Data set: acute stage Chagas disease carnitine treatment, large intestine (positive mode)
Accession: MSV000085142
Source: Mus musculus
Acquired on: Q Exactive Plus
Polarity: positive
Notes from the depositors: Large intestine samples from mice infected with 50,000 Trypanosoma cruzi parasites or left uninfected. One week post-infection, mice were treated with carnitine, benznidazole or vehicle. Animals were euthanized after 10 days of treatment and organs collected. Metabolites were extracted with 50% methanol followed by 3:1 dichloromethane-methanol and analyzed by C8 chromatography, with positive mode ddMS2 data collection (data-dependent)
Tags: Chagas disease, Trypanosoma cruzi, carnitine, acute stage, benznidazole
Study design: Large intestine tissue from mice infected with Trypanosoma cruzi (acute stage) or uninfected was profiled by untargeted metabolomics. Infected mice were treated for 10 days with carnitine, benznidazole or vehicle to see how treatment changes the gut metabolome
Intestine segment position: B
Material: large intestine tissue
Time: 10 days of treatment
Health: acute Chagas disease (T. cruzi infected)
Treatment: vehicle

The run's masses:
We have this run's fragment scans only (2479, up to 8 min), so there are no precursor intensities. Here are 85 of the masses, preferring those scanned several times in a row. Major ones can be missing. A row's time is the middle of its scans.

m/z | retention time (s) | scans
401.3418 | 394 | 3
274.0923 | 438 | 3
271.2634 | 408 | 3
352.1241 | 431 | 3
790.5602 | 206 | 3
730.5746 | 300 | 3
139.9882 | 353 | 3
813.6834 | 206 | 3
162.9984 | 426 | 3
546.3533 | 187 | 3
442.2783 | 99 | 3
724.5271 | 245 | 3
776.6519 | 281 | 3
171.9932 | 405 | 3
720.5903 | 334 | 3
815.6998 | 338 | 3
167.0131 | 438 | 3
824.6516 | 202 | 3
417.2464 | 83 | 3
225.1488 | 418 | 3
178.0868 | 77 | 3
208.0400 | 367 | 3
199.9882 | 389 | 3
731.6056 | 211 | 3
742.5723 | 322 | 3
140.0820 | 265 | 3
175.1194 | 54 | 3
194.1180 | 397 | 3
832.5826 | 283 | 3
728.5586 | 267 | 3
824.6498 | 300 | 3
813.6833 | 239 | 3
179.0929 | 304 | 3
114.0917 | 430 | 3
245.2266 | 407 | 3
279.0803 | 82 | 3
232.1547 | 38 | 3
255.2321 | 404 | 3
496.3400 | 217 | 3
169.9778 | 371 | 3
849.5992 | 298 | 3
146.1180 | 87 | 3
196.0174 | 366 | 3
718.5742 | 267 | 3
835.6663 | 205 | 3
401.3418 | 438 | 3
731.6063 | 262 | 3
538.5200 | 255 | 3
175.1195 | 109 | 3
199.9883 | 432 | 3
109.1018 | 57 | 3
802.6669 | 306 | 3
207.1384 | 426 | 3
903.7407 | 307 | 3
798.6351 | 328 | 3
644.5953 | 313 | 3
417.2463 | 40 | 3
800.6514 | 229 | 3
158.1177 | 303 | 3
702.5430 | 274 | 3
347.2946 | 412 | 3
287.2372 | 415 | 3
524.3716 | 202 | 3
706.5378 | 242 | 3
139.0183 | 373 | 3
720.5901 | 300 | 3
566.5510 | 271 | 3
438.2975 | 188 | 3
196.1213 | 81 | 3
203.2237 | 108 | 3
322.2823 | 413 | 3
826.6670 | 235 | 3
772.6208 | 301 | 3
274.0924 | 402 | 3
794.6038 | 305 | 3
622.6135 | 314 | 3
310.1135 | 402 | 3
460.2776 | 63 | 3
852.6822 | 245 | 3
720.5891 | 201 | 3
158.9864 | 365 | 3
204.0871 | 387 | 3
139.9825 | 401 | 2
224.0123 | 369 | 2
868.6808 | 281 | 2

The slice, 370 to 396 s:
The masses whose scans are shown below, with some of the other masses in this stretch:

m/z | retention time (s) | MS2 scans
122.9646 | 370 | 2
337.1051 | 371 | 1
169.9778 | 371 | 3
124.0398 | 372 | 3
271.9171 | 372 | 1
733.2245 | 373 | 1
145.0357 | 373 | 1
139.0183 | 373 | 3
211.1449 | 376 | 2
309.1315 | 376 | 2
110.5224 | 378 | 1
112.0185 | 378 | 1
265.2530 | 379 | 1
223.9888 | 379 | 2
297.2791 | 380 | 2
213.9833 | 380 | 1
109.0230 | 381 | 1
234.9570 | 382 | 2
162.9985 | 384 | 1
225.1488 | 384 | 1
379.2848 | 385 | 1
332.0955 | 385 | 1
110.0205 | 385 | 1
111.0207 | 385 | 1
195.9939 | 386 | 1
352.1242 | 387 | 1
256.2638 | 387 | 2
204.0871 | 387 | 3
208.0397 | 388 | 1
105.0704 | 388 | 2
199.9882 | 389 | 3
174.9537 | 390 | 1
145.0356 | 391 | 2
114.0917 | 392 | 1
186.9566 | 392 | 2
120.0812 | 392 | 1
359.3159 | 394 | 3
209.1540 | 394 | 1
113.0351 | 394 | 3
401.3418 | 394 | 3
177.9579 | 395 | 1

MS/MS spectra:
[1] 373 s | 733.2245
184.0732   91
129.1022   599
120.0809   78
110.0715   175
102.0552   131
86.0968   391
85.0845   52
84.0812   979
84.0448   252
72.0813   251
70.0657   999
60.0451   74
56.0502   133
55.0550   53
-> Small ions: 120.0809 C8H10N+, 102.0552 C4H8NO2+, 86.0968 C5H12N+, 84.0812 C5H10N+, 84.0448 C4H6NO+, 72.0813 C4H10N+, 70.0657 C4H8N+, 60.0451 C2H6NO+, 56.0502 C3H6N+, 55.0550 C4H7+. Tentative formulas, best first: C37H37N2O14+ 0.10. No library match.

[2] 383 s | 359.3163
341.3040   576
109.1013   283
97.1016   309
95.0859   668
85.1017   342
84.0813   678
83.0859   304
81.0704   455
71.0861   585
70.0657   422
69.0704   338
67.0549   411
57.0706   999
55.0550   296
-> Small ions: 109.1013 C8H13+, 97.1016 C7H13+, 95.0859 C7H11+, 85.1017 C6H13+, 84.0813 C5H10N+, 83.0859 C6H11+, 81.0704 C6H9+, 71.0861 C5H11+, 70.0657 C4H8N+, 69.0704 C5H9+, 67.0549 C5H7+, 57.0706 C4H9+, 55.0550 C4H7+. Formula: undetermined. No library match.

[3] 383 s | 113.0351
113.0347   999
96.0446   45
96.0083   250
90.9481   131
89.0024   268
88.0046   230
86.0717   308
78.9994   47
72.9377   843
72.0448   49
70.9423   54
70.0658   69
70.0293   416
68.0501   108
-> Ion formula C4H5N2O2+; adduct and structure open. Much of the strong signal is not assigned to this ion.

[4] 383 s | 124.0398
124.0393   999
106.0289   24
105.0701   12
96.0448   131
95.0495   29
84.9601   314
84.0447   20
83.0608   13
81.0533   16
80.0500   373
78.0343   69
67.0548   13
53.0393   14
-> [M+H]+ of C6H5NO2; probably nicotinic acid, O=C(O)c1cccnc1 or a near isomer. Class: Pyridines and derivatives.
Ranked candidates for C6H5NO2 [M+H]+: nicotinic acid, O=C(O)c1cccnc1 0.45; other 0.55
Peak assignments: 124.0393 = precursor; 106.0289 = C6H4NO+ (H2O lost); 96.0448 = C5H6NO+ (CO lost); 80.0500 = C5H6N+ (CO2 lost); 78.0343 = C5H4N+ (CH2O2 lost)

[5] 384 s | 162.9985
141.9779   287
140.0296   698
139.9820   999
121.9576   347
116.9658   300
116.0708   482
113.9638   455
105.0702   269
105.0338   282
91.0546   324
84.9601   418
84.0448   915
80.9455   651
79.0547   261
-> Likely inorganic or metal-containing ion. A better scan would help confirm this.

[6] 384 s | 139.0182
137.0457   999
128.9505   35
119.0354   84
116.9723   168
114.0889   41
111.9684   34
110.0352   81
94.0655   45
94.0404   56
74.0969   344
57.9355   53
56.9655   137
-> Likely inorganic or metal-containing ion. A better scan would help confirm this.

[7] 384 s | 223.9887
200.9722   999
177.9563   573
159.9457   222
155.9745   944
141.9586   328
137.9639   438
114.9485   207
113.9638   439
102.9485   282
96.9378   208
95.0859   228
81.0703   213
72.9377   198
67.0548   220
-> Likely inorganic or metal-containing ion.

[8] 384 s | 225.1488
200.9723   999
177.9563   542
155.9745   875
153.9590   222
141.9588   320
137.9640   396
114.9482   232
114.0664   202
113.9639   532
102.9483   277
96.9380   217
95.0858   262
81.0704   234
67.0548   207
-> Ion formula probably C13H21O3+. This ion alone may not settle the call. Much of the strong signal is not assigned to this ion.

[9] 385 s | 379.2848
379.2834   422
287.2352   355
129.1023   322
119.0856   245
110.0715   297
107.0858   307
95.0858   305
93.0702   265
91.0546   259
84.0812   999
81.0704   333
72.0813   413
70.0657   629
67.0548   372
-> Small ions: 119.0856 C9H11+, 107.0858 C8H11+, 95.0858 C7H11+, 93.0702 C7H9+, 91.0546 C7H7+, 84.0812 C5H10N+, 81.0704 C6H9+, 72.0813 C4H10N+, 70.0657 C4H8N+, 67.0548 C5H7+. Formula: undetermined. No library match.

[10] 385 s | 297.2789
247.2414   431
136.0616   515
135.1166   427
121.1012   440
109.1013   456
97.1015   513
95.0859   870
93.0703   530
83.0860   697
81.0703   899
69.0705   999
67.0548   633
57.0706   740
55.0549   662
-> Small ions: 109.1013 C8H13+, 97.1015 C7H13+, 95.0859 C7H11+, 93.0703 C7H9+, 83.0860 C6H11+, 81.0703 C6H9+, 69.0705 C5H9+, 67.0548 C5H7+, 57.0706 C4H9+, 55.0549 C4H7+. Formula: undetermined. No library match.

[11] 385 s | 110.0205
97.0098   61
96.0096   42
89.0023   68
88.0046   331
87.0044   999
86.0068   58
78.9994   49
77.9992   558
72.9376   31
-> Likely inorganic or metal-containing ion. A better scan would help confirm this.

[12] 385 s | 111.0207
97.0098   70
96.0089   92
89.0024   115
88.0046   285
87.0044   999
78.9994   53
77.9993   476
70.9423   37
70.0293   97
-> Small ions: 96.0089 C4H2NO2+. Formula: undetermined. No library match.

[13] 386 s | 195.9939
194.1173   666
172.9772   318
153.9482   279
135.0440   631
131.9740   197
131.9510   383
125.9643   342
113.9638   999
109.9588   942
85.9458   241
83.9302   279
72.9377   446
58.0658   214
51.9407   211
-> Likely inorganic or metal-containing ion.

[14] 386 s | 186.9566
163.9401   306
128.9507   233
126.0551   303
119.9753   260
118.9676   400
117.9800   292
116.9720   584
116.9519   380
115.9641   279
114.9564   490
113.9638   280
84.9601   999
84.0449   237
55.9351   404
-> Likely inorganic or metal-containing ion.

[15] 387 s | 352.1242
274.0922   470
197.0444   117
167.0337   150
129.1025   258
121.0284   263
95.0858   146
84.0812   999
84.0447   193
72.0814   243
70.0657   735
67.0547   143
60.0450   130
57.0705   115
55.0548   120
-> Ion formula C13H22NO10+; adduct and structure open. A better scan would help confirm this.
Peak assignments: 274.0922 = C11H16NO7+ (C2H6O3 lost); 167.0337 = C8H7O4+; 121.0284 = C7H5O2+; 95.0858 = C7H11+; 84.0812 = C5H10N+; 84.0447 = C4H6NO+; 72.0814 = C4H10N+; 70.0657 = C4H8N+; 67.0547 = C5H7+; 60.0450 = C2H6NO+; 57.0705 = C4H9+; 55.0548 = C4H7+

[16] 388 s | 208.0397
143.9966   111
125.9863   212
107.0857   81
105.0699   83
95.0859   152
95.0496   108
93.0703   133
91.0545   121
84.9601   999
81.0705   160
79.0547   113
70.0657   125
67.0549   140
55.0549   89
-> Likely inorganic or metal-containing ion. A better scan would help confirm this.

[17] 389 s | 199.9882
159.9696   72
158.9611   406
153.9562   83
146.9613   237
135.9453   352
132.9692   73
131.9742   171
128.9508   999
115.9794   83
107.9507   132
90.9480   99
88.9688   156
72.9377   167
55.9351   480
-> Likely inorganic or metal-containing ion.

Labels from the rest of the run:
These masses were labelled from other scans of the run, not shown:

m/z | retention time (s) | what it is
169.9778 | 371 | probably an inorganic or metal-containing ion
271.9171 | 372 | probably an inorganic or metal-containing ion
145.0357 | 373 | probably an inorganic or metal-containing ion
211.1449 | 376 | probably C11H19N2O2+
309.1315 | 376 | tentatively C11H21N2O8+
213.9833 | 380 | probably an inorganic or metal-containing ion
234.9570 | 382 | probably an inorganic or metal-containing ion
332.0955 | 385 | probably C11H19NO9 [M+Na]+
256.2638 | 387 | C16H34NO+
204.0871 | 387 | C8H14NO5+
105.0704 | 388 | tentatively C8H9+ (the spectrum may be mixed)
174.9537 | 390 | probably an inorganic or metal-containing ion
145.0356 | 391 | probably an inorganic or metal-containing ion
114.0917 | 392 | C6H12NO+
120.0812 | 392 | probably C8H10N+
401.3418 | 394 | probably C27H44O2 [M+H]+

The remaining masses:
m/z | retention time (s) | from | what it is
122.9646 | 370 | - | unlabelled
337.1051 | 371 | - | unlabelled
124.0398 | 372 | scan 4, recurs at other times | likely nicotinic acid or an isomer, C6H5NO2 [M+H]+ (perhaps background, or a peak's tail)
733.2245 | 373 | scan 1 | unlabelled
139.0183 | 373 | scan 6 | probably an inorganic or metal-containing ion
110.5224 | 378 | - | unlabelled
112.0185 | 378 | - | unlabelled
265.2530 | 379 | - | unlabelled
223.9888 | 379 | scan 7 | probably an inorganic or metal-containing ion
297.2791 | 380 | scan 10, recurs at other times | unlabelled (perhaps background, or a peak's tail)
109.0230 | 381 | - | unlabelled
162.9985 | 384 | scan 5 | probably an inorganic or metal-containing ion
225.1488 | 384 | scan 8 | tentatively C13H21O3+ (the spectrum may be mixed)
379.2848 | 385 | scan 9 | unlabelled
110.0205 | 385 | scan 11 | probably an inorganic or metal-containing ion
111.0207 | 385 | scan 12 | unlabelled
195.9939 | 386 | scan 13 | probably an inorganic or metal-containing ion
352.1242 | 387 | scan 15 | probably C13H22NO10+
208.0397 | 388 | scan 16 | probably an inorganic or metal-containing ion
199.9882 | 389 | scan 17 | probably an inorganic or metal-containing ion
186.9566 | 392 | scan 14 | probably an inorganic or metal-containing ion
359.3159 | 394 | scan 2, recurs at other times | unlabelled (perhaps background, or a peak's tail)
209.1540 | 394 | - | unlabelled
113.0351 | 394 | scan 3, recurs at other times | probably C4H5N2O2+ (the spectrum may be mixed) (perhaps background, or a peak's tail)
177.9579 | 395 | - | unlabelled